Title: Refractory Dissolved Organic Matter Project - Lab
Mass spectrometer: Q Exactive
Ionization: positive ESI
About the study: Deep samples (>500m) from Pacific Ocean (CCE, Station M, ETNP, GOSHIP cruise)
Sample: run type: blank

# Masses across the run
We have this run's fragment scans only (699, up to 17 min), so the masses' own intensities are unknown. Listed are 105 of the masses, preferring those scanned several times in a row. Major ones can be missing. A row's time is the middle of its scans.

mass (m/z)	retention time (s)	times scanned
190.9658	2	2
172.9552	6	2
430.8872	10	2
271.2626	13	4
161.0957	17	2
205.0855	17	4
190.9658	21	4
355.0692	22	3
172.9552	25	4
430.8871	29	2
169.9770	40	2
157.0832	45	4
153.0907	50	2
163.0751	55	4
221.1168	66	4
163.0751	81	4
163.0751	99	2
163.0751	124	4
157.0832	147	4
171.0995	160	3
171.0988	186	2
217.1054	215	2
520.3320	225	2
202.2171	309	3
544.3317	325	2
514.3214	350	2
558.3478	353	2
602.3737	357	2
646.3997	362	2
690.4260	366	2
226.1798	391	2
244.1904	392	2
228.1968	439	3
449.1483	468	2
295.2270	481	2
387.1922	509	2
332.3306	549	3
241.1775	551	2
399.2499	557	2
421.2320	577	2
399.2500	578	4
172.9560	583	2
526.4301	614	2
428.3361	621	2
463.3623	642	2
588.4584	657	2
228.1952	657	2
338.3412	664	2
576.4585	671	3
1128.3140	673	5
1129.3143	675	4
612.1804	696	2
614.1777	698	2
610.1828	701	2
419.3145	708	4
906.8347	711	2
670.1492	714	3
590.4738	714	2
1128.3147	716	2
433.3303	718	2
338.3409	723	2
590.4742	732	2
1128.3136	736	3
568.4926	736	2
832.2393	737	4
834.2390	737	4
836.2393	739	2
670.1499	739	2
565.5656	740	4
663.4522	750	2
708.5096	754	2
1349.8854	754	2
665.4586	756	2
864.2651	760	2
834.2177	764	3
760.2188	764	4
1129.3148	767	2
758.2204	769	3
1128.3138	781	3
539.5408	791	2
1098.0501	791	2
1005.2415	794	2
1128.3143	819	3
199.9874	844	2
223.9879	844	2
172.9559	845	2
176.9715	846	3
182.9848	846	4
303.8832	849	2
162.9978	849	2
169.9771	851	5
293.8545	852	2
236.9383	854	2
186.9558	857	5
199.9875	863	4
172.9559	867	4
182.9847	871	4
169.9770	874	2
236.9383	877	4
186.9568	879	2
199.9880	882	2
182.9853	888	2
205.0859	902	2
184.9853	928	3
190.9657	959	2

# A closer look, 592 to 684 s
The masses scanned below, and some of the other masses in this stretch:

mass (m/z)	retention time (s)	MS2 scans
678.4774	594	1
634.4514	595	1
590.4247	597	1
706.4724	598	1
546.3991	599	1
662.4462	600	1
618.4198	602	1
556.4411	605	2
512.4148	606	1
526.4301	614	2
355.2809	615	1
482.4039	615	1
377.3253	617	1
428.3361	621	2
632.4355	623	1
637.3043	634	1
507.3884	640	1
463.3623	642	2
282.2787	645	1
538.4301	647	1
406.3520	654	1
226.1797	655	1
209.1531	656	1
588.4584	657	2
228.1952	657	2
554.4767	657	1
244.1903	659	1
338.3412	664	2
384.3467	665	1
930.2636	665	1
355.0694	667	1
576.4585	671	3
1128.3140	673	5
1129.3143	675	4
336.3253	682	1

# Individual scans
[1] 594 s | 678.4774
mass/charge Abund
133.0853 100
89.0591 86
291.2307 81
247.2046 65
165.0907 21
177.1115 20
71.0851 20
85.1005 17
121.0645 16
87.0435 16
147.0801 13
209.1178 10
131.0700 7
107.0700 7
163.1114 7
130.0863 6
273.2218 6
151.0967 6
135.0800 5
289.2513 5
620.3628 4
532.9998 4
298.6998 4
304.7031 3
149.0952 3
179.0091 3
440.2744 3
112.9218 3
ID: The ion is C35H68NO11+.
Assigned peaks:
  71.0851 = C5H11+
  85.1005 = C6H13+
  87.0435 = C4H7O2+
  89.0591 = C4H9O2+
  107.0700 = C4H11O3+
  121.0645 = C8H9O+
  131.0700 = C6H11O3+
  133.0853 = C6H13O3+
  135.0800 = C9H11O+
  147.0801 = C10H11O+
  151.0967 = C6H15O4+
  163.1114 = C11H15O+
  165.0907 = C10H13O2+
  177.1115 = C8H17O4+
  247.2046 = C17H27O+
  289.2513 = C20H33O+
  291.2307 = C19H31O2+

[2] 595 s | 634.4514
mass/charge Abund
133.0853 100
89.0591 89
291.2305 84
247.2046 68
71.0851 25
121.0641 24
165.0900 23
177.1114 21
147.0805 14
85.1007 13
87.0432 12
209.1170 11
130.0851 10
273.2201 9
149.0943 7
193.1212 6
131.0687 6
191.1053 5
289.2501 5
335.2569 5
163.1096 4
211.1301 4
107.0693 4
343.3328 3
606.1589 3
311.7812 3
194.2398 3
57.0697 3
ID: The ion is C33H64NO10+.
Assigned peaks:
  71.0851 = C5H11+
  85.1007 = C6H13+
  87.0432 = C4H7O2+
  89.0591 = C4H9O2+
  121.0641 = C8H9O+
  133.0853 = C6H13O3+
  147.0805 = C10H11O+
  165.0900 = C10H13O2+
  177.1114 = C8H17O4+
  191.1053 = C12H15O2+
  193.1212 = C12H17O2+
  209.1170 = C12H17O3+
  247.2046 = C17H27O+
  273.2201 = C19H29O+
  291.2305 = C19H31O2+
  335.2569 = C21H35O3+

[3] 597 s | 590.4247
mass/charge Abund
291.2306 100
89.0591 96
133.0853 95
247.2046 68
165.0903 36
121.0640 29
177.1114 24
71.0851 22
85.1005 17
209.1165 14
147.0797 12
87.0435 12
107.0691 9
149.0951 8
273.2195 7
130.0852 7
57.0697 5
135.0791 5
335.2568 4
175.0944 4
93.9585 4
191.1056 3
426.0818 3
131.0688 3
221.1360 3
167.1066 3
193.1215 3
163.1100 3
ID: [M+NH4]+ of C31H56O9; a weak lead is CCCCCCCCCc1ccc(OCCOCCOCCOCCOCCOCCOCCOCCO)cc1 or something close to it.
Chance of each structure for C31H56O9 [M+NH4]+:
  CCCCCCCCCc1ccc(OCCOCCOCCOCCOCCOCCOCCOCCO)cc1 30%
  CCCCCCC(C)(C)c1ccc(OCCOCCOCCOCCOCCOCCOCCOCCO)cc1 20%
  not listed 50%
Assigned peaks:
  57.0697 = C4H9+
  71.0851 = C5H11+
  85.1005 = C6H13+
  87.0435 = C4H7O2+
  107.0691 = C4H11O3+
  121.0640 = C8H9O+
  135.0791 = C9H11O+
  147.0797 = C10H11O+
  149.0951 = C10H13O+
  165.0903 = C10H13O2+
  209.1165 = C12H17O3+
  247.2046 = C17H27O+
  273.2195 = C19H29O+
  291.2306 = C19H31O2+

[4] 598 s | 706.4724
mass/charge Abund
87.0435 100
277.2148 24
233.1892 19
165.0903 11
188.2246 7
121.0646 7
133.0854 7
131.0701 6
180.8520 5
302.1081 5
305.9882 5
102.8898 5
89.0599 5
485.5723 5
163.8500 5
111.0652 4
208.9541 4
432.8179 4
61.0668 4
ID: Likely formula C36H64O12 ([M+NH4]+, ion C36H68NO12+).
Chance of each structure for C36H64O12 [M+NH4]+:
  CCCCCCCCc1ccc(OCCOCCOCCOCCOCCOCCOCCOCCOCCOCCOC(C)=O)cc1 45%
  CCCCCCCCc1ccc(OCCOCCOCCOCCOCCOCCOCCOCCOCCOCCC(=O)OC)cc1 7%
  not listed 48%
Assigned peaks:
  87.0435 = C4H7O2+
  89.0599 = C4H9O2+
  121.0646 = C8H9O+
  131.0701 = C6H11O3+
  133.0854 = C6H13O3+
  165.0903 = C10H13O2+
  233.1892 = C16H25O+
  277.2148 = C18H29O2+

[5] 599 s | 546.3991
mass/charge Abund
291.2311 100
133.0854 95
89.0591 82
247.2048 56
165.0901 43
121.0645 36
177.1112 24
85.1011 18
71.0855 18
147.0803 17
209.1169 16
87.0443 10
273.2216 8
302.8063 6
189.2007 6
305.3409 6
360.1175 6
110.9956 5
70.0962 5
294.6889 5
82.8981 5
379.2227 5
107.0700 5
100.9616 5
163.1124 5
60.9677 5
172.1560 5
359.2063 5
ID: [M+NH4]+ of C29H52O8; a weak lead is CCCCCCCCCc1ccc(OCCOCCOCCOCCOCCOCCOCCO)cc1 or something close to it.
Chance of each structure for C29H52O8 [M+NH4]+:
  CCCCCCCCCc1ccc(OCCOCCOCCOCCOCCOCCOCCO)cc1 21%
  CCCCCCC(C)(C)c1ccc(OCCOCCOCCOCCOCCOCCOCCO)cc1 18%
  not listed 61%
Assigned peaks:
  71.0855 = C5H11+
  85.1011 = C6H13+
  87.0443 = C4H7O2+
  107.0700 = C4H11O3+
  121.0645 = C8H9O+
  147.0803 = C10H11O+
  165.0901 = C10H13O2+
  209.1169 = C12H17O3+
  247.2048 = C17H27O+
  291.2311 = C19H31O2+
  359.2063 = C18H31O7+

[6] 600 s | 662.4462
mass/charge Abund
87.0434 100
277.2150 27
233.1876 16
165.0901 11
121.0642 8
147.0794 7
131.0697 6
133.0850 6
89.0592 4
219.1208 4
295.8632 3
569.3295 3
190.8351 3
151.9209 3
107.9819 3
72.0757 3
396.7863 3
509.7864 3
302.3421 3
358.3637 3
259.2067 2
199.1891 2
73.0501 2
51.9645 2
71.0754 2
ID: Likely formula C34H60O11 ([M+NH4]+, ion C34H64NO11+).
Chance of each structure for C34H60O11 [M+NH4]+:
  CCCCCCCCc1ccc(OCCOCCOCCOCCOCCOCCOCCOCCOCCOC(C)=O)cc1 48%
  CC(=O)OCCOCCOCCOCCOCCOCCOCCOCCOCCOc1ccc(C(C)(C)CC(C)(C)C)cc1 (in silico) 5%
  not listed 47%
Assigned peaks:
  87.0434 = C4H7O2+
  89.0592 = C4H9O2+
  121.0642 = C8H9O+
  131.0697 = C6H11O3+
  133.0850 = C6H13O3+
  147.0794 = C10H11O+
  165.0901 = C10H13O2+
  219.1208 = C10H19O5+
  277.2150 = C18H29O2+

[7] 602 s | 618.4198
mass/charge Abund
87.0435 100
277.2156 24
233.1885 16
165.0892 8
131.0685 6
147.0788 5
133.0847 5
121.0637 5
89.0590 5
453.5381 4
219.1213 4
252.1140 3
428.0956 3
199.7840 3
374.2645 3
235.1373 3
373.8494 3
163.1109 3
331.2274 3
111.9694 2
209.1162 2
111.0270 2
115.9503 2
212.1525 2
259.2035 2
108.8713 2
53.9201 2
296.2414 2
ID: Likely formula C32H56O10 ([M+NH4]+, ion C32H60NO10+).
Chance of each structure for C32H56O10 [M+NH4]+:
  CCCCCCCCc1ccc(OCCOCCOCCOCCOCCOCCOCCOCCOC(C)=O)cc1 21%
  CC(=O)OCCOCCOCCOCCOCCOCCOCCOCCOc1ccc(C(C)(C)CC(C)(C)C)cc1 (in silico) 5%
  not listed 74%
Assigned peaks:
  87.0435 = C4H7O2+
  89.0590 = C4H9O2+
  121.0637 = C8H9O+
  133.0847 = C6H13O3+
  147.0788 = C10H11O+
  219.1213 = C10H19O5+
  233.1885 = C16H25O+
  277.2156 = C18H29O2+

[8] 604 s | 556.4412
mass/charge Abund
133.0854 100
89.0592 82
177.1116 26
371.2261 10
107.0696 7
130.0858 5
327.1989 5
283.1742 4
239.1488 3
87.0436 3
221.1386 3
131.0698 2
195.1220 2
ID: [M+NH4]+ of C28H58O9; a weak lead is Octaethylene glycol monododecyl ether, CCCCCCCCCCCCOCCOCCOCCOCCOCCOCCOCCOCCO or something close to it.
Chance of each structure for C28H58O9 [M+NH4]+:
  Octaethylene glycol monododecyl ether, CCCCCCCCCCCCOCCOCCOCCOCCOCCOCCOCCOCCO 43%
  not listed 57%
Assigned peaks:
  89.0592 = C4H9O2+
  107.0696 = C4H11O3+
  133.0854 = C6H13O3+
  177.1116 = C8H17O4+
  283.1742 = C12H27O7+
  327.1989 = C14H31O8+
  371.2261 = C16H35O9+

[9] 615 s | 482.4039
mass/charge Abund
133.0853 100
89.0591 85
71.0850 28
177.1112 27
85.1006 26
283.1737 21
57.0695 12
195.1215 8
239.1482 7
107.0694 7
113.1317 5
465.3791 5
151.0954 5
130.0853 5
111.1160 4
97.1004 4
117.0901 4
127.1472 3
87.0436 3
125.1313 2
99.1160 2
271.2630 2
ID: Likely formula C25H52O7 ([M+NH4]+, ion C25H56NO7+).
Assigned peaks:
  57.0695 = C4H9+
  71.0850 = C5H11+
  85.1006 = C6H13+
  97.1004 = C7H13+
  107.0694 = C4H11O3+
  111.1160 = C8H15+
  113.1317 = C8H17+
  151.0954 = C6H15O4+
  195.1215 = C8H19O5+
  239.1482 = C10H23O6+
  283.1737 = C12H27O7+

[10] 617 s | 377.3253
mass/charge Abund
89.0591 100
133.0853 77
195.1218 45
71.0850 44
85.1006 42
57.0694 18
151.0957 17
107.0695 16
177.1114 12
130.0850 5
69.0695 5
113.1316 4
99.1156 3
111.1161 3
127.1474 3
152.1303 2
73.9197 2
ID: [M+H]+ of C21H44O5; a weak lead is 2-[2-[2-(2-tridecoxyethoxy)ethoxy]ethoxy]ethanol, CCCCCCCCCCCCCOCCOCCOCCOCCO or something close to it.
Assigned peaks:
  57.0694 = C4H9+
  69.0695 = C5H9+
  71.0850 = C5H11+
  85.1006 = C6H13+
  107.0695 = C4H11O3+
  151.0957 = C6H15O4+
  195.1218 = C8H19O5+

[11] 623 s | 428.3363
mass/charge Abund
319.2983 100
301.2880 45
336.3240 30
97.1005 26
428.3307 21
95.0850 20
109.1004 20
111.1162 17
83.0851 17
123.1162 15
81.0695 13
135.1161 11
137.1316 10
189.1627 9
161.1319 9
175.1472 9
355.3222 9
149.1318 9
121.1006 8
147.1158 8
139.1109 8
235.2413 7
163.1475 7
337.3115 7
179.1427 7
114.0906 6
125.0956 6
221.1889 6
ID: The ion is C24H46NO5+.
Assigned peaks:
  81.0695 = C6H9+
  83.0851 = C6H11+
  95.0850 = C7H11+
  97.1005 = C7H13+
  109.1004 = C8H13+
  111.1162 = C8H15+
  114.0906 = C6H12NO+
  121.1006 = C9H13+
  123.1162 = C9H15+
  125.0956 = C8H13O+
  135.1161 = C10H15+
  137.1316 = C10H17+
  139.1109 = C9H15O+
  147.1158 = C11H15+
  149.1318 = C11H17+
  161.1319 = C12H17+
  163.1475 = C12H19+
  175.1472 = C13H19+
  179.1427 = C12H19O+
  189.1627 = C14H21+
  221.1889 = C15H25O+
  235.2413 = C17H31+
  301.2880 = C22H37+
  319.2983 = C22H39O+
  336.3240 = C22H42NO+ (loss of C2H4O4)
  428.3307 = C24H46NO5+ (precursor)

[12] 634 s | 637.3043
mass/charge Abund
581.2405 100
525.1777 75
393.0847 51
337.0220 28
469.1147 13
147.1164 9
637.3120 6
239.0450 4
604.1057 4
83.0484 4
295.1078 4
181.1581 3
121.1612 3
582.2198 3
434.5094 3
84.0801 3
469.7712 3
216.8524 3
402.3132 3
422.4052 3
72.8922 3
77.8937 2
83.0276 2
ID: Tentatively CC(C)(C)c1ccc(OP2(=O)OCC3(CO2)COP(=O)(Oc2ccc(C(C)(C)C)cc2C(C)(C)C)OC3)c(C(C)(C)C)c1 (C33H50O8P2, [M+H]+).
Chance of each structure for C33H50O8P2 [M+H]+:
  CC(C)(C)c1ccc(OP2(=O)OCC3(CO2)COP(=O)(Oc2ccc(C(C)(C)C)cc2C(C)(C)C)OC3)c(C(C)(C)C)c1 64%
  not listed 36%
Assigned peaks:
  83.0484 = C5H7O+
  147.1164 = C11H15+
  239.0450 = C11H12O4P+
  337.0220 = C11H15O8P2+
  393.0847 = C15H23O8P2+
  469.1147 = C21H27O8P2+
  525.1777 = C25H35O8P2+
  581.2405 = C29H43O8P2+ (loss of C4H8)

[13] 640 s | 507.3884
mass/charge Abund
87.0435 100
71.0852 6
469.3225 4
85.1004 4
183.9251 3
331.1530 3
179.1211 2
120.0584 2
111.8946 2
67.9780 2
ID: [M+H]+ of C27H54O8; a weak lead is CCCCCCCCCCCCCOCCOCCOCCOCCOCCOCCOC(C)=O or something close to it.
Assigned peaks:
  71.0852 = C5H11+
  85.1004 = C6H13+
  87.0435 = C4H7O2+

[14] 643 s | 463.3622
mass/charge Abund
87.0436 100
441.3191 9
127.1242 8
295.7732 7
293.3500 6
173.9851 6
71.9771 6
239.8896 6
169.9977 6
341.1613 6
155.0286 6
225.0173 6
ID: Best ion formula, uncertain: C25H51O7+. A better scan would help confirm this.
Assigned peaks:
  87.0436 = C4H7O2+

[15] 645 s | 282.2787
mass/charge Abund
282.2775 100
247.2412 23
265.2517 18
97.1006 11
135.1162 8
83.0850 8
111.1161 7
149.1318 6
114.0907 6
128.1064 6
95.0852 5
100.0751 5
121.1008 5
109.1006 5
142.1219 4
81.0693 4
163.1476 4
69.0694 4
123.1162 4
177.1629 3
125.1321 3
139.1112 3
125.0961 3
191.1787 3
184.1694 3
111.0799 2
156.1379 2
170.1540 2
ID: [M+H]+ of FA 18:1 amide, C18H35NO; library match, given at the level the spectrum supports. Double-bond position and branching are not determined.
Assigned peaks:
  81.0693 = C6H9+
  83.0850 = C6H11+
  95.0852 = C7H11+
  97.1006 = C7H13+
  100.0751 = C5H10NO+
  109.1006 = C8H13+
  111.0799 = C7H11O+
  111.1161 = C8H15+
  114.0907 = C6H12NO+
  121.1008 = C9H13+
  123.1162 = C9H15+
  125.0961 = C8H13O+
  125.1321 = C9H17+
  128.1064 = C7H14NO+
  135.1162 = C10H15+
  139.1112 = C9H15O+
  142.1219 = C8H16NO+
  149.1318 = C11H17+
  156.1379 = C9H18NO+
  170.1540 = C10H20NO+
  184.1694 = C11H22NO+ (loss of C7H14)
  247.2412 = C18H31+ (loss of H2O + NH3)
  265.2517 = C18H33O+ (loss of NH3)
  282.2775 = C18H36NO+ (precursor)

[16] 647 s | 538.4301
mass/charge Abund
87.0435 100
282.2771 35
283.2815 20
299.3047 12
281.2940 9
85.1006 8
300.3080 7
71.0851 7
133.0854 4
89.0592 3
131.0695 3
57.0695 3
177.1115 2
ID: The ion is C28H60NO8+.
Assigned peaks:
  71.0851 = C5H11+
  85.1006 = C6H13+
  87.0435 = C4H7O2+
  282.2771 = C18H36NO+

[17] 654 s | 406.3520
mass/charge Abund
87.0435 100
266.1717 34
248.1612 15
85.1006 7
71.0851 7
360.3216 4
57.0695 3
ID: Likely formula C22H44O5 ([M+NH4]+, ion C22H48NO5+). A better scan would help confirm this.
Chance of each structure for C22H44O5 [M+NH4]+:
  CCCCCCCCCCCCCCOCCOCCOCCOC(C)=O (in silico) 20%
  not listed 80%
Assigned peaks:
  71.0851 = C5H11+
  85.1006 = C6H13+
  87.0435 = C4H7O2+

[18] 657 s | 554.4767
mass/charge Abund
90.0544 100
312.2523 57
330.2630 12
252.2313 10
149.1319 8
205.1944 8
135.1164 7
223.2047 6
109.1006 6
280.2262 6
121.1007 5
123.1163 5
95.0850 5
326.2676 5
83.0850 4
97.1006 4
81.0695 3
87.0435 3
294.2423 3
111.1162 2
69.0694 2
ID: The ion is C33H64NO5+.
Assigned peaks:
  83.0850 = C6H11+
  90.0544 = C3H8NO2+
  95.0850 = C7H11+
  109.1006 = C8H13+
  121.1007 = C9H13+
  123.1163 = C9H15+
  135.1164 = C10H15+
  149.1319 = C11H17+
  205.1944 = C15H25+
  223.2047 = C15H27O+
  252.2313 = C16H30NO+
  280.2262 = C17H30NO2+
  312.2523 = C18H34NO3+
  326.2676 = C19H36NO3+
  330.2630 = C18H36NO4+

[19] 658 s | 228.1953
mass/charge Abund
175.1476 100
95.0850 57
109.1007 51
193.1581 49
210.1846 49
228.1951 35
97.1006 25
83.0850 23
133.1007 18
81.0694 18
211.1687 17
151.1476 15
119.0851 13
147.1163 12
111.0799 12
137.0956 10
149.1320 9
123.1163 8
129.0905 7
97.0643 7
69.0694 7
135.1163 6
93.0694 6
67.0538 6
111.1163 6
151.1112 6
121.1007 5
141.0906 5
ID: The ion is C13H26NO2+.
Assigned peaks:
  67.0538 = C5H7+
  69.0694 = C5H9+
  81.0694 = C6H9+
  83.0850 = C6H11+
  93.0694 = C7H9+
  95.0850 = C7H11+
  97.0643 = C6H9O+
  97.1006 = C7H13+
  109.1007 = C8H13+
  111.0799 = C7H11O+
  111.1163 = C8H15+
  119.0851 = C9H11+
  121.1007 = C9H13+
  123.1163 = C9H15+
  129.0905 = C7H13O2+ (loss of C6H13N)
  133.1007 = C10H13+
  135.1163 = C10H15+
  141.0906 = C8H13O2+ (loss of C5H13N)
  147.1163 = C11H15+
  149.1320 = C11H17+
  151.1112 = C10H15O+
  151.1476 = C11H19+ (loss of C2H7NO2)
  175.1476 = C13H19+ (loss of 2 H2O + NH3)
  193.1581 = C13H21O+ (loss of H2O + NH3)
  210.1846 = C13H24NO+ (loss of H2O)
  211.1687 = C13H23O2+ (loss of NH3)
  228.1951 = C13H26NO2+ (precursor)

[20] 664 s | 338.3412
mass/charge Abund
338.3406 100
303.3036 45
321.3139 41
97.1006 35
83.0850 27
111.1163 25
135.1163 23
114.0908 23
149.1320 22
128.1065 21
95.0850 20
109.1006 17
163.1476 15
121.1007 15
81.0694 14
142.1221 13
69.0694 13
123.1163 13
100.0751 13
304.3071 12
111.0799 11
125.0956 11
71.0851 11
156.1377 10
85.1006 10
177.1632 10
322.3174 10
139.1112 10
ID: The ion is C22H44NO+.
Assigned peaks:
  69.0694 = C5H9+
  71.0851 = C5H11+
  81.0694 = C6H9+
  83.0850 = C6H11+
  85.1006 = C6H13+
  95.0850 = C7H11+
  97.1006 = C7H13+
  100.0751 = C5H10NO+
  109.1006 = C8H13+
  111.0799 = C7H11O+
  111.1163 = C8H15+
  114.0908 = C6H12NO+
  121.1007 = C9H13+
  123.1163 = C9H15+
  125.0956 = C8H13O+
  128.1065 = C7H14NO+
  135.1163 = C10H15+
  139.1112 = C9H15O+
  142.1221 = C8H16NO+
  149.1320 = C11H17+
  156.1377 = C9H18NO+
  163.1476 = C12H19+
  177.1632 = C13H21+
  303.3036 = C22H39+ (loss of H2O + NH3)
  321.3139 = C22H41O+ (loss of NH3)
  338.3406 = C22H44NO+ (precursor)

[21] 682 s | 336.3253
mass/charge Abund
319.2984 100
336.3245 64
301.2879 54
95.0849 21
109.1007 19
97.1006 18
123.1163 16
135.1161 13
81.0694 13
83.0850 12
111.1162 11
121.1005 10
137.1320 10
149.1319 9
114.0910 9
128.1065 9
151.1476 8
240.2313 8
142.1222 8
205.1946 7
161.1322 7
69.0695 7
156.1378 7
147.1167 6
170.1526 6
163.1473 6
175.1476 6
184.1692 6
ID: The ion is C22H42NO+.
Assigned peaks:
  69.0695 = C5H9+
  81.0694 = C6H9+
  83.0850 = C6H11+
  95.0849 = C7H11+
  97.1006 = C7H13+
  109.1007 = C8H13+
  111.1162 = C8H15+
  114.0910 = C6H12NO+
  121.1005 = C9H13+
  123.1163 = C9H15+
  128.1065 = C7H14NO+
  135.1161 = C10H15+
  137.1320 = C10H17+
  142.1222 = C8H16NO+
  147.1167 = C11H15+
  149.1319 = C11H17+
  151.1476 = C11H19+
  156.1378 = C9H18NO+
  161.1322 = C12H17+
  163.1473 = C12H19+
  170.1526 = C10H20NO+
  175.1476 = C13H19+
  184.1692 = C11H22NO+
  205.1946 = C15H25+
  240.2313 = C15H30NO+ (loss of C7H12)
  301.2879 = C22H37+ (loss of H2O + NH3)
  319.2984 = C22H39O+ (loss of NH3)
  336.3245 = C22H42NO+ (precursor)

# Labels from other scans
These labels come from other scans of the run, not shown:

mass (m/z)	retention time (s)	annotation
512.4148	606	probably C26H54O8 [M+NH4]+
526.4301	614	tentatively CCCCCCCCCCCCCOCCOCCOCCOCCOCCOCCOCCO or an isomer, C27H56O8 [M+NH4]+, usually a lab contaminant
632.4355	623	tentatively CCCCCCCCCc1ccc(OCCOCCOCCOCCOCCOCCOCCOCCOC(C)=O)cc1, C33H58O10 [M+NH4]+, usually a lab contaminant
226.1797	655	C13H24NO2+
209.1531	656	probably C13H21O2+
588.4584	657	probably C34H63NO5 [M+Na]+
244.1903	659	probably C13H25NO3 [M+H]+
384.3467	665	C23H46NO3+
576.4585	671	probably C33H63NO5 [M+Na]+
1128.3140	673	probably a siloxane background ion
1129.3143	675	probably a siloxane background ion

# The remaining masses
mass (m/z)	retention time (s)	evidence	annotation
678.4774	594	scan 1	C35H68NO11+
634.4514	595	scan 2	C33H64NO10+
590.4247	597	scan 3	tentatively CCCCCCCCCc1ccc(OCCOCCOCCOCCOCCOCCOCCOCCO)cc1 or an isomer, C31H56O9 [M+NH4]+, usually a lab contaminant
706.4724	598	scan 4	probably C36H64O12 [M+NH4]+
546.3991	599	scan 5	tentatively CCCCCCCCCc1ccc(OCCOCCOCCOCCOCCOCCOCCO)cc1 or an isomer, C29H52O8 [M+NH4]+, usually a lab contaminant
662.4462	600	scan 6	probably C34H60O11 [M+NH4]+
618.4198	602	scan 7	probably C32H56O10 [M+NH4]+
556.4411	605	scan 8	tentatively Octaethylene glycol monododecyl ether or an isomer, C28H58O9 [M+NH4]+, usually a lab contaminant
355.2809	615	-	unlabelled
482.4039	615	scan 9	probably C25H52O7 [M+NH4]+
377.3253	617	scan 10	tentatively 2-[2-[2-(2-tridecoxyethoxy)ethoxy]ethoxy]ethanol or an isomer, C21H44O5 [M+H]+, usually a lab contaminant
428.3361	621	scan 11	C24H46NO5+
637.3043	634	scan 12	tentatively CC(C)(C)c1ccc(OP2(=O)OCC3(CO2)COP(=O)(Oc2ccc(C(C)(C)C)cc2C(C)(C)C)OC3)c(C(C)(C)C)c1, C33H50O8P2 [M+H]+, usually a lab contaminant
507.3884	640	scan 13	tentatively CCCCCCCCCCCCCOCCOCCOCCOCCOCCOCCOC(C)=O or an isomer, C27H54O8 [M+H]+, usually a lab contaminant
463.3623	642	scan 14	tentatively C25H51O7+
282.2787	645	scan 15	putatively FA 18:1 amide, C18H35NO [M+H]+, usually a lab contaminant
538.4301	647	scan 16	C28H60NO8+
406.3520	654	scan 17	probably C22H44O5 [M+NH4]+
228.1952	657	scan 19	C13H26NO2+
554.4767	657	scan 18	C33H64NO5+
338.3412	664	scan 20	C22H44NO+
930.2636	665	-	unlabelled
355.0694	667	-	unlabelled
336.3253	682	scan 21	C22H42NO+